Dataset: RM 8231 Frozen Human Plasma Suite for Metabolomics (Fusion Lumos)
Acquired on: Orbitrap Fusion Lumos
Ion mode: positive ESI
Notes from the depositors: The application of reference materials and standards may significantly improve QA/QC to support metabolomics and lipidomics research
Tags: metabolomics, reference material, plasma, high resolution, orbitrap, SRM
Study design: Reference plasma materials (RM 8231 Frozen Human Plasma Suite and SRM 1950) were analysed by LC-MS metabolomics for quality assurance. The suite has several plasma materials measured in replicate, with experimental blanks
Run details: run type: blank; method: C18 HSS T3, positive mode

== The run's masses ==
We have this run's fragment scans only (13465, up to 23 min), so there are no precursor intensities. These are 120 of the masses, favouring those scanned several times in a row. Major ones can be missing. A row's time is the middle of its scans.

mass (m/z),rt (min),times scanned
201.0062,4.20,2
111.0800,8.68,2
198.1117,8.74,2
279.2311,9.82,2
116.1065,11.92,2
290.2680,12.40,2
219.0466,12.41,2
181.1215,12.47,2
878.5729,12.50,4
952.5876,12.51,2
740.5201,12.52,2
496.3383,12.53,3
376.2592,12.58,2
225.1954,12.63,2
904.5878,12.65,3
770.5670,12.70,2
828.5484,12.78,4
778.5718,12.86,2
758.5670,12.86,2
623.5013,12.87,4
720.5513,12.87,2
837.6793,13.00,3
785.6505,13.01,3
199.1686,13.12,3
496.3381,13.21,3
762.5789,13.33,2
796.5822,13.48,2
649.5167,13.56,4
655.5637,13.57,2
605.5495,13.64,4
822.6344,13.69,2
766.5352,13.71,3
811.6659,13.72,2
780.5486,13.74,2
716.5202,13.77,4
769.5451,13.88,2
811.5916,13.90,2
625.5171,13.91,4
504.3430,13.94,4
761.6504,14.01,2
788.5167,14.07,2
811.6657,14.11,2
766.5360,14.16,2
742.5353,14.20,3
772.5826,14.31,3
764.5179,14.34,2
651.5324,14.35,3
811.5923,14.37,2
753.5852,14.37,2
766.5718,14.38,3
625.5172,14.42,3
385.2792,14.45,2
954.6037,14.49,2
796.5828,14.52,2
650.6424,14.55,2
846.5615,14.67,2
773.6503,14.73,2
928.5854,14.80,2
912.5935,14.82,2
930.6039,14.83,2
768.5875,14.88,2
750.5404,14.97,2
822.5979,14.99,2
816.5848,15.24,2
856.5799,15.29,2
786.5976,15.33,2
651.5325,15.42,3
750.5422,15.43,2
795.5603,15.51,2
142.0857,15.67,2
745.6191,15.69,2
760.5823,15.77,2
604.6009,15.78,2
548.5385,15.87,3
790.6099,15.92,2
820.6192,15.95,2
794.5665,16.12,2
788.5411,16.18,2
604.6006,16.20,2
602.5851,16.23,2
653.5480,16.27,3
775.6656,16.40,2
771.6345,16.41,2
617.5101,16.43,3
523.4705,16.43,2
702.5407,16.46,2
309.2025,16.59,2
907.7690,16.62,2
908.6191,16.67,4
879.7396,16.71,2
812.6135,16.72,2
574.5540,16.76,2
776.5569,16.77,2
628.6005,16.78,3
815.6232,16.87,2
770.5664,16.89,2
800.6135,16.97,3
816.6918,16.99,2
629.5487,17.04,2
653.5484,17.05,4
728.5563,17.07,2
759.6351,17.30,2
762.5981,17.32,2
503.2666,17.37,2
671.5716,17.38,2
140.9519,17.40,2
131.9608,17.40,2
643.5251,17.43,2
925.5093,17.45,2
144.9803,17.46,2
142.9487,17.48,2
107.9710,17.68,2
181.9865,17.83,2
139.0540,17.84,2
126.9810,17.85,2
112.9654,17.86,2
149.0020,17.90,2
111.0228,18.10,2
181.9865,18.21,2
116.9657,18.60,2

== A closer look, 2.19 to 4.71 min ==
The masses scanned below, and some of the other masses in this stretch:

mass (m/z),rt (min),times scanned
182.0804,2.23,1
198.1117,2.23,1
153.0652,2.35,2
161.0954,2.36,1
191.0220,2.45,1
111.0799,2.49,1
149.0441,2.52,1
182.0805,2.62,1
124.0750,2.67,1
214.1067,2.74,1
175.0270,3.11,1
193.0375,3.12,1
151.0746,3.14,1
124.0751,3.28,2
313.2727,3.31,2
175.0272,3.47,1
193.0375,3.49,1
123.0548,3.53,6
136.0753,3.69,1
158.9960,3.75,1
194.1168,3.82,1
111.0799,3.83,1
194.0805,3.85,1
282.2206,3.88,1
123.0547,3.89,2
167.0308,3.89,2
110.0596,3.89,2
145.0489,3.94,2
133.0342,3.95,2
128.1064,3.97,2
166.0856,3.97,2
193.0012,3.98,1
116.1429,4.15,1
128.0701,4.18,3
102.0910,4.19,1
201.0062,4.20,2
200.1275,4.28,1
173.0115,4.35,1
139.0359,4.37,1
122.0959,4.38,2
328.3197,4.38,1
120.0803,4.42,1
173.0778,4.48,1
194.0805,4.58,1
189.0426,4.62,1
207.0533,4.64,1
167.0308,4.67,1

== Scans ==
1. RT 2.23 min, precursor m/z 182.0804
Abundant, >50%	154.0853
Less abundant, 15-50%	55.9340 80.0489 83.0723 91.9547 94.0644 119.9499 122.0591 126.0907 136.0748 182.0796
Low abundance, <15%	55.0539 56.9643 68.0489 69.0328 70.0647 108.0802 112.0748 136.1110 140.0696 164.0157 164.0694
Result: The ion is C9H12NO3+.
Peak formulas, by exact mass:
- m/z 182.0796 C9H12NO3+ (precursor)
- m/z 164.0694 C9H10NO2+ (H2O lost)
- m/z 154.0853 C8H12NO2+ (CO lost)
- m/z 140.0696 C7H10NO2+ (C2H2O lost)
- m/z 136.0748 C8H10NO+ (CH2O2 lost)
- m/z 126.0907 C7H12NO+ (C2O2 lost)
- m/z 122.0591 C7H8NO+ (C2H4O2 lost)
- m/z 112.0748 C6H10NO+ (C3H2O2 lost)
- m/z 108.0802 C7H10N+ (C2H2O3 lost)
- m/z 94.0644 C6H8N+ (C3H4O3 lost)
- m/z 80.0489 C5H6N+
- m/z 70.0647 C4H8N+
- m/z 69.0328 C4H5O+
- m/z 68.0489 C4H6N+
- m/z 55.0539 C4H7+

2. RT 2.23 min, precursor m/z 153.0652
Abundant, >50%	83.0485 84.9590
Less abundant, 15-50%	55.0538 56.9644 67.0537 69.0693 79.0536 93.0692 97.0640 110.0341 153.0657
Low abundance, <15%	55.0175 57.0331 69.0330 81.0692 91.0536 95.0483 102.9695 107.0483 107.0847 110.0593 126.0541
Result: Ion formula probably C7H9N2O2+. This spectrum alone may not be enough to confirm it.
Peak formulas, by exact mass:
- m/z 153.0657 C7H9N2O2+ (precursor)
- m/z 126.0541 C6H8NO2+ (HCN lost)
- m/z 110.0593 C6H8NO+ (HNCO lost)
- m/z 97.0640 C6H9O+ (CN2O lost)
- m/z 95.0483 C6H7O+ (CH2N2O lost)
- m/z 83.0485 C5H7O+ (C2H2N2O lost)
- m/z 81.0692 C6H9+ (CN2O2 lost)
- m/z 79.0536 C6H7+ (CH2N2O2 lost)
- m/z 69.0693 C5H9+ (C2N2O2 lost)
- m/z 69.0330 C4H5O+ (C3H4N2O lost)
- m/z 67.0537 C5H7+ (C2H2N2O2 lost)
- m/z 57.0331 C3H5O+ (C4H4N2O lost)
- m/z 55.0538 C4H7+ (C3H2N2O2 lost)
- m/z 55.0175 C3H3O+ (C4H6N2O lost)

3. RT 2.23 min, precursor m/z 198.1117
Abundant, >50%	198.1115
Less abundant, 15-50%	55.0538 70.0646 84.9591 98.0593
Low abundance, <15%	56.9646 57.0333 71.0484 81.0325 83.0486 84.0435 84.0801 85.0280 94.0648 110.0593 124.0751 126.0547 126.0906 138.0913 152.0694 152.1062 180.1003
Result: The ion is C10H16NO3+.
Peak formulas, by exact mass:
- m/z 198.1115 C10H16NO3+ (precursor)
- m/z 180.1003 C10H14NO2+ (H2O lost)
- m/z 152.1062 C9H14NO+ (CH2O2 lost)
- m/z 152.0694 C8H10NO2+ (C2H6O lost)
- m/z 138.0913 C8H12NO+ (C2H4O2 lost)
- m/z 126.0906 C7H12NO+ (C3H4O2 lost)
- m/z 126.0547 C6H8NO2+ (C4H8O lost)
- m/z 124.0751 C7H10NO+ (C3H6O2 lost)
- m/z 110.0593 C6H8NO+ (C4H8O2 lost)
- m/z 98.0593 C5H8NO+
- m/z 94.0648 C6H8N+
- m/z 85.0280 C4H5O2+
- m/z 84.0801 C5H10N+
- m/z 84.0435 C4H6NO+
- m/z 83.0486 C5H7O+
- m/z 81.0325 C5H5O+
- m/z 71.0484 C4H7O+
- m/z 70.0646 C4H8N+
- m/z 57.0333 C3H5O+
- m/z 55.0538 C4H7+

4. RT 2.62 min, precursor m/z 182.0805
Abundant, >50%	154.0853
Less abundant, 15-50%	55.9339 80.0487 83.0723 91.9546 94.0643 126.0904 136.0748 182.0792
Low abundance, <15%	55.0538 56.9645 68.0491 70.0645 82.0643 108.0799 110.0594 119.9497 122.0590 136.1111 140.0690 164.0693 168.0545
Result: The ion is C9H12NO3+.
Peak formulas, by exact mass:
- m/z 182.0792 C9H12NO3+ (precursor)
- m/z 164.0693 C9H10NO2+ (H2O lost)
- m/z 154.0853 C8H12NO2+ (CO lost)
- m/z 140.0690 C7H10NO2+ (C2H2O lost)
- m/z 136.0748 C8H10NO+ (CH2O2 lost)
- m/z 126.0904 C7H12NO+ (C2O2 lost)
- m/z 122.0590 C7H8NO+ (C2H4O2 lost)
- m/z 110.0594 C6H8NO+ (C3H4O2 lost)
- m/z 108.0799 C7H10N+ (C2H2O3 lost)
- m/z 94.0643 C6H8N+ (C3H4O3 lost)
- m/z 82.0643 C5H8N+
- m/z 80.0487 C5H6N+
- m/z 70.0645 C4H8N+
- m/z 68.0491 C4H6N+
- m/z 55.0538 C4H7+

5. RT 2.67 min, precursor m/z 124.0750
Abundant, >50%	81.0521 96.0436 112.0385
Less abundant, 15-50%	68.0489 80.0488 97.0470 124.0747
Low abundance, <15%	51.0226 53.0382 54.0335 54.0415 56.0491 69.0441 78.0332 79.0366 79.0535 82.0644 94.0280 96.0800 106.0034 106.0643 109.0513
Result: Likely formula C7H9NO ([M+H]+, ion C7H10NO+).

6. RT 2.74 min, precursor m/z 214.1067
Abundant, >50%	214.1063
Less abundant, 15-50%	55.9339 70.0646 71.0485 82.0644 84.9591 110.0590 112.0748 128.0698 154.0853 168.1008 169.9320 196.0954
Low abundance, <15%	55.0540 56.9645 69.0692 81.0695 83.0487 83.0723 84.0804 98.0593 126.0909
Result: The ion is C10H16NO4+.
Peak formulas, by exact mass:
- m/z 214.1063 C10H16NO4+ (precursor)
- m/z 196.0954 C10H14NO3+ (H2O lost)
- m/z 168.1008 C9H14NO2+ (CH2O2 lost)
- m/z 154.0853 C8H12NO2+ (C2H4O2 lost)
- m/z 128.0698 C6H10NO2+ (C4H6O2 lost)
- m/z 126.0909 C7H12NO+ (C3H4O3 lost)
- m/z 112.0748 C6H10NO+
- m/z 110.0590 C6H8NO+
- m/z 98.0593 C5H8NO+
- m/z 84.0804 C5H10N+
- m/z 83.0487 C5H7O+
- m/z 82.0644 C5H8N+
- m/z 81.0695 C6H9+
- m/z 71.0485 C4H7O+
- m/z 70.0646 C4H8N+
- m/z 69.0692 C5H9+
- m/z 55.0540 C4H7+

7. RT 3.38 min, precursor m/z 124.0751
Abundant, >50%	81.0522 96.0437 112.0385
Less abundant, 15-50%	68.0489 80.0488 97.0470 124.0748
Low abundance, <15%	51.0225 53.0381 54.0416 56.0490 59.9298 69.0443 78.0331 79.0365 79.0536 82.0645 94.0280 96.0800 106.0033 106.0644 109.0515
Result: Likely formula C7H9NO ([M+H]+, ion C7H10NO+).

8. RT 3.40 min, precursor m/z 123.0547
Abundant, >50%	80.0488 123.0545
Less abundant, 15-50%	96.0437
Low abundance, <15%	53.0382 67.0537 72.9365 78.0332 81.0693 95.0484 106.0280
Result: Putatively Nicotinamide (C6H6N2O, [M+H]+): NC(=O)c1cccnc1. (Organoheterocyclic compounds / Pyridines and derivatives).
Peak formulas, by exact mass:
- m/z 123.0545 C6H7N2O+ (precursor)
- m/z 106.0280 C6H4NO+ (NH3 lost)
- m/z 96.0437 C5H6NO+ (HCN lost)
- m/z 80.0488 C5H6N+ (HNCO lost)
- m/z 78.0332 C5H4N+ (CH3NO lost)
- m/z 53.0382 C4H5+ (C2H2N2O lost)

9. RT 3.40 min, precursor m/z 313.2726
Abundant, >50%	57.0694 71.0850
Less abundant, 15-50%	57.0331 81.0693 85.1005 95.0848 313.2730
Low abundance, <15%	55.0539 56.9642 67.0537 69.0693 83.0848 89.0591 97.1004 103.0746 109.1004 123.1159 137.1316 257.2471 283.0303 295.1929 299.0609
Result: The ion is C19H37O3+. Class: Glycerolipids.
Peak formulas, by exact mass:
- m/z 313.2730 C19H37O3+ (precursor)
- m/z 123.1159 C9H15+
- m/z 109.1004 C8H13+
- m/z 103.0746 C5H11O2+
- m/z 97.1004 C7H13+
- m/z 95.0848 C7H11+
- m/z 85.1005 C6H13+
- m/z 83.0848 C6H11+
- m/z 81.0693 C6H9+
- m/z 71.0850 C5H11+
- m/z 69.0693 C5H9+
- m/z 67.0537 C5H7+
- m/z 57.0694 C4H9+
- m/z 57.0331 C3H5O+
- m/z 55.0539 C4H7+

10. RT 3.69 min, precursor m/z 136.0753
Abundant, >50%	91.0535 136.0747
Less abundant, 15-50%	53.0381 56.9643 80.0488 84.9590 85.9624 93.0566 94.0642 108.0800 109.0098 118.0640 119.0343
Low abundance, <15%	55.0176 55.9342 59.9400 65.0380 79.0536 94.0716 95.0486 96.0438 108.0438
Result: The ion is C8H10NO+.
Peak formulas, by exact mass:
- m/z 136.0747 C8H10NO+ (precursor)
- m/z 118.0640 C8H8N+ (H2O lost)
- m/z 108.0800 C7H10N+ (CO lost)
- m/z 108.0438 C6H6NO+ (C2H4 lost)
- m/z 96.0438 C5H6NO+ (C3H4 lost)
- m/z 95.0486 C6H7O+ (C2H3N lost)
- m/z 94.0642 C6H8N+ (C2H2O lost)
- m/z 91.0535 C7H7+ (CH3NO lost)
- m/z 80.0488 C5H6N+ (C3H4O lost)
- m/z 79.0536 C6H7+ (C2H3NO lost)
- m/z 65.0380 C5H5+ (C3H5NO lost)
- m/z 55.0176 C3H3O+ (C5H7N lost)
- m/z 53.0381 C4H5+ (C4H5NO lost)

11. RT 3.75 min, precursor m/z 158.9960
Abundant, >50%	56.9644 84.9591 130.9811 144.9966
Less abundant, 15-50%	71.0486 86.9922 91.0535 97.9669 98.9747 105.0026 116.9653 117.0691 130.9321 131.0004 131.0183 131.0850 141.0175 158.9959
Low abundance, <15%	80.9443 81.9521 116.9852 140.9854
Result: Neutral losses: H2O to 140.9854, CO to 131.0004, C2H2O to 116.9852, C2H4O2 to 98.9747. Formula: undetermined. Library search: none.

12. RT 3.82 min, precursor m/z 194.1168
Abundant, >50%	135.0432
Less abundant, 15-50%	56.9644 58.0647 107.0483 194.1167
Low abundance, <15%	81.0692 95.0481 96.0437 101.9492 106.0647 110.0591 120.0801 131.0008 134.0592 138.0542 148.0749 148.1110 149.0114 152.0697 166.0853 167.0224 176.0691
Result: The ion is C11H16NO2+.
Ranked candidates for C11H17NO3 [M+H-H2O]+:
- isoproterenol, CC(C)NCC(O)c1ccc(O)c(O)c1 0.46
- not listed 0.54
Peak formulas, by exact mass:
- m/z 194.1167 C11H16NO2+ (precursor)
- m/z 166.0853 C9H12NO2+ (C2H4 lost)
- m/z 152.0697 C8H10NO2+ (C3H6 lost)
- m/z 148.1110 C10H14N+ (CH2O2 lost)
- m/z 148.0749 C9H10NO+ (C2H6O lost)
- m/z 138.0542 C7H8NO2+ (C4H8 lost)
- m/z 135.0432 C8H7O2+ (C3H9N lost)
- m/z 134.0592 C8H8NO+ (C3H8O lost)
- m/z 120.0801 C8H10N+ (C3H6O2 lost)
- m/z 110.0591 C6H8NO+ (C5H8O lost)
- m/z 107.0483 C7H7O+ (C4H9NO lost)
- m/z 96.0437 C5H6NO+ (C6H10O lost)
- m/z 81.0692 C6H9+
- m/z 58.0647 C3H8N+

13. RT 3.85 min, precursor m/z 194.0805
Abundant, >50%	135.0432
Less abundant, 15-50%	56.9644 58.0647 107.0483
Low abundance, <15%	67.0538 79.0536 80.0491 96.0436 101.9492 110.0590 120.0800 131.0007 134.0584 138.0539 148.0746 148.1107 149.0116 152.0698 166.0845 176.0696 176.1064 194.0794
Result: The ion is C10H12NO3+.
Peak formulas, by exact mass:
- m/z 194.0794 C10H12NO3+ (precursor)
- m/z 166.0845 C9H12NO2+ (CO lost)
- m/z 152.0698 C8H10NO2+ (C2H2O lost)
- m/z 148.0746 C9H10NO+ (CH2O2 lost)
- m/z 138.0539 C7H8NO2+ (C3H4O lost)
- m/z 135.0432 C8H7O2+ (C2H5NO lost)
- m/z 134.0584 C8H8NO+ (C2H4O2 lost)
- m/z 120.0800 C8H10N+ (C2H2O3 lost)
- m/z 110.0590 C6H8NO+ (C4H4O2 lost)
- m/z 107.0483 C7H7O+ (C3H5NO2 lost)
- m/z 96.0436 C5H6NO+ (C5H6O2 lost)
- m/z 80.0491 C5H6N+
- m/z 79.0536 C6H7+
- m/z 58.0647 C3H8N+

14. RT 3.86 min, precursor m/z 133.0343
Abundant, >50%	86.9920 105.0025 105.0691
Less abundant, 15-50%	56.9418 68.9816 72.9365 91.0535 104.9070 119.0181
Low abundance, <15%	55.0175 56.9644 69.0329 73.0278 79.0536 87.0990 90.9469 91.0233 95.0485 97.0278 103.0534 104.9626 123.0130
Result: Probably not a sample metabolite as such: magnesium adduct ion, MgC3H9O4+.

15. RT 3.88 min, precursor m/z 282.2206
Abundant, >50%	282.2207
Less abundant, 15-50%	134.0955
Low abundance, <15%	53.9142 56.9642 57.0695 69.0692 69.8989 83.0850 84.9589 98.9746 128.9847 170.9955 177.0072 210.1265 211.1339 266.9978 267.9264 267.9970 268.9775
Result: The ion is C20H28N+.
Ranked candidates for C20H27N [M+H]+:
- N-phenyl-4-(2,4,4-trimethylpentan-2-yl)aniline, CC(C)(C)CC(C)(C)c1ccc(Nc2ccccc2)cc1 0.14
- DBDPA, CC(C)(C)c1ccc(Nc2ccc(C(C)(C)C)cc2)cc1 0.04
- not listed 0.82
Peak formulas, by exact mass:
- m/z 282.2207 C20H28N+ (precursor)
- m/z 211.1339 C15H17N+•
- m/z 210.1265 C15H16N+ (C5H12 lost)
- m/z 134.0955 C9H12N+
- m/z 83.0850 C6H11+
- m/z 69.0692 C5H9+
- m/z 57.0695 C4H9+

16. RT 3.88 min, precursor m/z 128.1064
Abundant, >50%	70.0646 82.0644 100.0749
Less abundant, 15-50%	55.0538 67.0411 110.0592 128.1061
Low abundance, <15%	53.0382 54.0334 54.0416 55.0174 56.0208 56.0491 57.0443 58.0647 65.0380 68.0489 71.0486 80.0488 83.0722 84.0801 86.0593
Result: The ion is C7H14NO+.
Peak formulas, by exact mass:
- m/z 128.1061 C7H14NO+ (precursor)
- m/z 100.0749 C5H10NO+ (C2H4 lost)
- m/z 86.0593 C4H8NO+ (C3H6 lost)
- m/z 84.0801 C5H10N+ (C2H4O lost)
- m/z 82.0644 C5H8N+ (C2H6O lost)
- m/z 80.0488 C5H6N+
- m/z 71.0486 C4H7O+ (C3H7N lost)
- m/z 70.0646 C4H8N+ (C3H6O lost)
- m/z 68.0489 C4H6N+ (C3H8O lost)
- m/z 65.0380 C5H5+
- m/z 58.0647 C3H8N+ (C4H6O lost)
- m/z 56.0491 C3H6N+ (C4H8O lost)
- m/z 55.0538 C4H7+ (C3H7NO lost)
- m/z 55.0174 C3H3O+ (C4H11N lost)
- m/z 54.0334 C3H4N+ (C4H10O lost)
- m/z 53.0382 C4H5+ (C3H9NO lost)

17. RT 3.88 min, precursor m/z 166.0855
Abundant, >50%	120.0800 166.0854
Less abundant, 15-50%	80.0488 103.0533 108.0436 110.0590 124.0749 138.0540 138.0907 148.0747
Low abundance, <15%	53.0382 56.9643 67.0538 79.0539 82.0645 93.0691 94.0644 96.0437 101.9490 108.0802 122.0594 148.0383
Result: The ion is C9H12NO2+.
Ranked candidates for C9H13NO3 [M+H-H2O]+:
- CC(O)Cn1c(C=O)ccc1CO (in silico) 0.13
- 2-hydroxy-1-[1-(2-hydroxypropyl)pyrrol-2-yl]ethanone, CC(O)Cn1cccc1C(=O)CO 0.05
- not listed 0.82
Peak formulas, by exact mass:
- m/z 166.0854 C9H12NO2+ (precursor)
- m/z 148.0747 C9H10NO+ (H2O lost)
- m/z 138.0907 C8H12NO+ (CO lost)
- m/z 138.0540 C7H8NO2+ (C2H4 lost)
- m/z 124.0749 C7H10NO+ (C2H2O lost)
- m/z 122.0594 C7H8NO+ (C2H4O lost)
- m/z 120.0800 C8H10N+ (CH2O2 lost)
- m/z 110.0590 C6H8NO+ (C3H4O lost)
- m/z 108.0802 C7H10N+ (C2H2O2 lost)
- m/z 108.0436 C6H6NO+ (C3H6O lost)
- m/z 103.0533 C8H7+ (CH5NO2 lost)
- m/z 96.0437 C5H6NO+ (C4H6O lost)
- m/z 94.0644 C6H8N+ (C3H4O2 lost)
- m/z 93.0691 C7H9+ (C2H3NO2 lost)
- m/z 82.0645 C5H8N+ (C4H4O2 lost)
- m/z 80.0488 C5H6N+ (C4H6O2 lost)
- m/z 79.0539 C6H7+ (C3H5NO2 lost)
- m/z 67.0538 C5H7+ (C4H5NO2 lost)
- m/z 53.0382 C4H5+

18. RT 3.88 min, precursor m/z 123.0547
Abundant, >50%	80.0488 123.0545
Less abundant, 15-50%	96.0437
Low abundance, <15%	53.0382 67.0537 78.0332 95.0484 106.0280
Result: C6H6N2O, seen as [M+H]+. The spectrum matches Nicotinamide, NC(=O)c1cccnc1 (MSI level 2). Isomers are not excluded. Belongs to Organoheterocyclic compounds / Pyridines and derivatives.
Peak formulas, by exact mass:
- m/z 123.0545 C6H7N2O+ (precursor)
- m/z 106.0280 C6H4NO+ (NH3 lost)
- m/z 96.0437 C5H6NO+ (HCN lost)
- m/z 80.0488 C5H6N+ (HNCO lost)
- m/z 78.0332 C5H4N+ (CH3NO lost)
- m/z 53.0382 C4H5+ (C2H2N2O lost)

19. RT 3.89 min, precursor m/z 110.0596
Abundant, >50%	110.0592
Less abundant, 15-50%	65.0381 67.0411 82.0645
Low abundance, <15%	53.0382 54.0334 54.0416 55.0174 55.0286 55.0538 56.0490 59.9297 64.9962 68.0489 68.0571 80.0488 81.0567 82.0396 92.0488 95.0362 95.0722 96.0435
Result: The ion is C6H8NO+. May be an in-source fragment.
Peak formulas, by exact mass:
- m/z 110.0592 C6H8NO+ (precursor)
- m/z 96.0435 C5H6NO+ (CH2 lost)
- m/z 92.0488 C6H6N+ (H2O lost)
- m/z 82.0645 C5H8N+ (CO lost)
- m/z 80.0488 C5H6N+ (CH2O lost)
- m/z 68.0489 C4H6N+ (C2H2O lost)
- m/z 65.0381 C5H5+ (CH3NO lost)
- m/z 56.0490 C3H6N+ (C3H2O lost)
- m/z 55.0538 C4H7+ (C2HNO lost)
- m/z 55.0174 C3H3O+ (C3H5N lost)
- m/z 54.0334 C3H4N+ (C3H4O lost)
- m/z 53.0382 C4H5+ (C2H3NO lost)

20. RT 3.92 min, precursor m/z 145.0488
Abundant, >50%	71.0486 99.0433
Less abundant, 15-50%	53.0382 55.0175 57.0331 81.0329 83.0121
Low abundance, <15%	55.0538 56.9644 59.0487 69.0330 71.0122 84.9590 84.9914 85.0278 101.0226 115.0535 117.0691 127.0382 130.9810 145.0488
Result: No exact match. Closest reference: Monomethyl glutaric acid, COC(=O)CCCC(=O)O ([M+H-H2O]+ 129.0546), shifted by +15.9949 (+O). 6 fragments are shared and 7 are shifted. That gives C6H9O4+. The scaffold is a hypothesis.
Peak formulas, by exact mass:
- m/z 145.0488 C6H9O4+ (precursor)
- m/z 127.0382 C6H7O3+ (H2O lost)
- m/z 101.0226 C4H5O3+ (C2H4O lost)
- m/z 99.0433 C5H7O2+ (CH2O2 lost)
- m/z 85.0278 C4H5O2+ (C2H4O2 lost)
- m/z 81.0329 C5H5O+ (CH2O2 + H2O lost)
- m/z 71.0486 C4H7O+ (C2H2O3 lost)
- m/z 71.0122 C3H3O2+ (C3H6O2 lost)
- m/z 69.0330 C4H5O+ (C2H4O3 lost)
- m/z 57.0331 C3H5O+ (C3H4O3 lost)
- m/z 55.0538 C4H7+ (C2H2O4 lost)
- m/z 55.0175 C3H3O+ (C3H6O3 lost)
- m/z 53.0382 C4H5+ (C2H4O4 lost)

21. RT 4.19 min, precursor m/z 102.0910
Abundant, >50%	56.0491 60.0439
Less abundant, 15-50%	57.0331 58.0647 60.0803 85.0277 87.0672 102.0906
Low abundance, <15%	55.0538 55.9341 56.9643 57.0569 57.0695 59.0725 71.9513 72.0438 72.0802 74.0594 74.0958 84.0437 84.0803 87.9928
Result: The ion is C5H12NO+. May be an in-source fragment.
Peak formulas, by exact mass:
- m/z 102.0906 C5H12NO+ (precursor)
- m/z 74.0958 C4H12N+ (CO lost)
- m/z 74.0594 C3H8NO+ (C2H4 lost)
- m/z 72.0802 C4H10N+ (CH2O lost)
- m/z 72.0438 C3H6NO+ (C2H6 lost)
- m/z 60.0803 C3H10N+ (C2H2O lost)
- m/z 60.0439 C2H6NO+ (C3H6 lost)
- m/z 58.0647 C3H8N+ (C2H4O lost)
- m/z 57.0695 C4H9+ (CH3NO lost)
- m/z 57.0331 C3H5O+ (C2H7N lost)
- m/z 56.0491 C3H6N+ (C2H6O lost)
- m/z 55.0538 C4H7+ (CH5NO lost)

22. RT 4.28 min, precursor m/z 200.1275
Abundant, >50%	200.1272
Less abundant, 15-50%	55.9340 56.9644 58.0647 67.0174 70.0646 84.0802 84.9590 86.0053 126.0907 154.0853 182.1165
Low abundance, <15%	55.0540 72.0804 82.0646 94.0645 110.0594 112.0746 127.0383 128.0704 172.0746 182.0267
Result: The ion is C10H18NO3+.
Peak formulas, by exact mass:
- m/z 200.1272 C10H18NO3+ (precursor)
- m/z 182.1165 C10H16NO2+ (H2O lost)
- m/z 154.0853 C8H12NO2+ (C2H6O lost)
- m/z 128.0704 C6H10NO2+ (C4H8O lost)
- m/z 127.0383 C6H7O3+ (C4H11N lost)
- m/z 126.0907 C7H12NO+ (C3H6O2 lost)
- m/z 112.0746 C6H10NO+ (C4H8O2 lost)
- m/z 110.0594 C6H8NO+ (C4H10O2 lost)
- m/z 94.0645 C6H8N+
- m/z 84.0802 C5H10N+
- m/z 82.0646 C5H8N+
- m/z 72.0804 C4H10N+
- m/z 70.0646 C4H8N+
- m/z 67.0174 C4H3O+
- m/z 58.0647 C3H8N+
- m/z 55.0540 C4H7+

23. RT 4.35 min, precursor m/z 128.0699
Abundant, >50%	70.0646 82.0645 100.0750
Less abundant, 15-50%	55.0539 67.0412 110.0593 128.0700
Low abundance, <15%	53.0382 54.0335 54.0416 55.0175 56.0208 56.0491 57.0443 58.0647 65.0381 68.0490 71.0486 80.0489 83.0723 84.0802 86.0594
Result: The ion is C6H10NO2+.
Peak formulas, by exact mass:
- m/z 128.0700 C6H10NO2+ (precursor)
- m/z 110.0593 C6H8NO+ (H2O lost)
- m/z 100.0750 C5H10NO+ (CO lost)
- m/z 86.0594 C4H8NO+ (C2H2O lost)
- m/z 84.0802 C5H10N+ (CO2 lost)
- m/z 82.0645 C5H8N+ (CH2O2 lost)
- m/z 80.0489 C5H6N+ (CH4O2 lost)
- m/z 70.0646 C4H8N+ (C2H2O2 lost)
- m/z 68.0490 C4H6N+ (C2H4O2 lost)
- m/z 65.0381 C5H5+ (CH5NO2 lost)
- m/z 58.0647 C3H8N+ (C3H2O2 lost)
- m/z 56.0491 C3H6N+ (C3H4O2 lost)
- m/z 55.0539 C4H7+ (C2H3NO2 lost)
- m/z 55.0175 C3H3O+ (C3H7NO lost)
- m/z 54.0335 C3H4N+ (C3H6O2 lost)
- m/z 53.0382 C4H5+ (C2H5NO2 lost)

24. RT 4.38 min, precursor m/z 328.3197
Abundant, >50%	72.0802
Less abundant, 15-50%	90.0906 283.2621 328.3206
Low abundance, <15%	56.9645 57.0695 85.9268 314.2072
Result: Likely formula C20H41NO2 ([M+H]+, ion C20H42NO2+). Class: Fatty Acyls.
Ranked candidates for C20H41NO2 [M+H]+:
- 2-(dimethylamino)ethyl hexadecanoate, CCCCCCCCCCCCCCCC(=O)OCCN(C)C 0.16
- 1-(dimethylamino)ethyl hexadecanoate, CCCCCCCCCCCCCCCC(=O)OC(C)N(C)C 0.09
- not listed 0.75
Peak formulas, by exact mass:
- m/z 328.3206 C20H42NO2+ (precursor)
- m/z 283.2621 C18H35O2+ (C2H7N lost)
- m/z 90.0906 C4H12NO+
- m/z 72.0802 C4H10N+
- m/z 57.0695 C4H9+

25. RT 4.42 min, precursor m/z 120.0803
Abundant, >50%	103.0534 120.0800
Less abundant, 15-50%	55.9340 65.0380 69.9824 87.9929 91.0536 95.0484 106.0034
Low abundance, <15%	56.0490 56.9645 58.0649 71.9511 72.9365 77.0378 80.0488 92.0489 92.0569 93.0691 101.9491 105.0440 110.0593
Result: The ion is C8H10N+.
Peak formulas, by exact mass:
- m/z 120.0800 C8H10N+ (precursor)
- m/z 103.0534 C8H7+ (NH3 lost)
- m/z 93.0691 C7H9+ (HCN lost)
- m/z 92.0489 C6H6N+ (C2H4 lost)
- m/z 91.0536 C7H7+ (CH3N lost)
- m/z 80.0488 C5H6N+ (C3H4 lost)
- m/z 77.0378 C6H5+ (C2H5N lost)
- m/z 65.0380 C5H5+ (C3H5N lost)
- m/z 56.0490 C3H6N+ (C5H4 lost)

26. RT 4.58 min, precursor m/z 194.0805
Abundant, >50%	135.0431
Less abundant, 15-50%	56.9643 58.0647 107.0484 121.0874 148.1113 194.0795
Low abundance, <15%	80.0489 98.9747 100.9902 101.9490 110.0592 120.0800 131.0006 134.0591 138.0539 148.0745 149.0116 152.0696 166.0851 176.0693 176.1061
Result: Likely formula C10H11NO3 ([M+H]+, ion C10H12NO3+).
Ranked candidates for C10H11NO3 [M+H]+:
- N-[(E)-2-(2,5-dihydroxyphenyl)ethenyl]-N-methylformamide, CN(C=O)C=Cc1cc(O)ccc1O 0.31
- N-acetyldopamine quinone methide, CC(=O)NCC=C1C=CC(=O)C(O)=C1 0.06
- not listed 0.63
Peak formulas, by exact mass:
- m/z 194.0795 C10H12NO3+ (precursor)
- m/z 176.0693 C10H10NO2+ (H2O lost)
- m/z 166.0851 C9H12NO2+ (CO lost)
- m/z 152.0696 C8H10NO2+ (C2H2O lost)
- m/z 148.0745 C9H10NO+ (CH2O2 lost)
- m/z 138.0539 C7H8NO2+ (C3H4O lost)
- m/z 135.0431 C8H7O2+ (C2H5NO lost)
- m/z 134.0591 C8H8NO+ (C2H4O2 lost)
- m/z 121.0874 C8H11N+•
- m/z 120.0800 C8H10N+ (C2H2O3 lost)
- m/z 110.0592 C6H8NO+ (C4H4O2 lost)
- m/z 107.0484 C7H7O+ (C3H5NO2 lost)
- m/z 80.0489 C5H6N+
- m/z 58.0647 C3H8N+

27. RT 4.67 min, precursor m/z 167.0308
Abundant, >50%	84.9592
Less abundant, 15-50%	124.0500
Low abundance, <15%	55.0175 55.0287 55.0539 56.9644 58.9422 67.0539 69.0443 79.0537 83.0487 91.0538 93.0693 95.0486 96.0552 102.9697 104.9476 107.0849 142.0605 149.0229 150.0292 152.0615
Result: Ion formula probably C6H8NaO4+. Some main peaks are unassigned, so the spectrum may be mixed.

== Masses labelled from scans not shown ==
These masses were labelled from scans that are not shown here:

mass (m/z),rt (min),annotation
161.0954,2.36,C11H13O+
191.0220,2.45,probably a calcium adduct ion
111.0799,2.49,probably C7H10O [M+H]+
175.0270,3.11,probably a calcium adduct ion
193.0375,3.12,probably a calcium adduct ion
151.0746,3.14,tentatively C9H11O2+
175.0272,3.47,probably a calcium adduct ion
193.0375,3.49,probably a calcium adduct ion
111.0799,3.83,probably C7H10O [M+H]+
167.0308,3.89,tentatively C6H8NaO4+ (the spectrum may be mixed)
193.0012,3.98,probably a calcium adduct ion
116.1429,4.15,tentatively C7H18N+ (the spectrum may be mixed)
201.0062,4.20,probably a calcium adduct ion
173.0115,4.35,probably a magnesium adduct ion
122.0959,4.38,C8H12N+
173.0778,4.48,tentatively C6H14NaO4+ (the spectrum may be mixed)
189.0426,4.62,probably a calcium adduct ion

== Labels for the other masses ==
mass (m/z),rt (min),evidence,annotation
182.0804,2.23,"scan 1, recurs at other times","C9H12NO3+ (perhaps background, or a peak's tail)"
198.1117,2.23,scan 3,C10H16NO3+
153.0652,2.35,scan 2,tentatively C7H9N2O2+
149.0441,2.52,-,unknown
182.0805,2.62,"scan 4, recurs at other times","C9H12NO3+ (perhaps background, or a peak's tail)"
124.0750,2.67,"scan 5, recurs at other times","probably C7H9NO [M+H]+ (perhaps background, or a peak's tail)"
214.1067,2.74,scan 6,C10H16NO4+
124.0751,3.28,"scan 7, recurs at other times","probably C7H9NO [M+H]+ (perhaps background, or a peak's tail)"
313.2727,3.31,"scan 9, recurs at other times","C19H37O3+ (perhaps background, or a peak's tail)"
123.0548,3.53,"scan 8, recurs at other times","putatively Nicotinamide, C6H6N2O [M+H]+ (perhaps background, or a peak's tail)"
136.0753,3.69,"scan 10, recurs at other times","C8H10NO+ (perhaps background, or a peak's tail)"
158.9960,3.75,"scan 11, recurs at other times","unknown (perhaps background, or a peak's tail)"
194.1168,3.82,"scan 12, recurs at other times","C11H16NO2+ (perhaps background, or a peak's tail)"
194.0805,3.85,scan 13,C10H12NO3+
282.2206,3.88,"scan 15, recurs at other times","C20H28N+ (perhaps background, or a peak's tail)"
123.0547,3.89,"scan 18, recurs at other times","putatively Nicotinamide, C6H6N2O [M+H]+ (perhaps background, or a peak's tail)"
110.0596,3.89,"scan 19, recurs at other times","C6H8NO+ (perhaps background, or a peak's tail)"
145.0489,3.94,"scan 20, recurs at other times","C6H9O4+ (perhaps background, or a peak's tail)"
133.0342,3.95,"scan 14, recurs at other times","probably a magnesium adduct ion (perhaps background, or a peak's tail)"
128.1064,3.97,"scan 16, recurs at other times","C7H14NO+ (perhaps background, or a peak's tail)"
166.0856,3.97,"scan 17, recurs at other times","C9H12NO2+ (perhaps background, or a peak's tail)"
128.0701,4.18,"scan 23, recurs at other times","C6H10NO2+ (perhaps background, or a peak's tail)"
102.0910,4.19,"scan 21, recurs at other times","C5H12NO+ (perhaps background, or a peak's tail)"
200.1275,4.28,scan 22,C10H18NO3+
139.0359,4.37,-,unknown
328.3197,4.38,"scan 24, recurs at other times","probably C20H41NO2 [M+H]+ (perhaps background, or a peak's tail)"
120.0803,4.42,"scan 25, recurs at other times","C8H10N+ (perhaps background, or a peak's tail)"
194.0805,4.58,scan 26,probably C10H11NO3 [M+H]+
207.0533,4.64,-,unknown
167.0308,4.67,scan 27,tentatively C6H8NaO4+ (the spectrum may be mixed)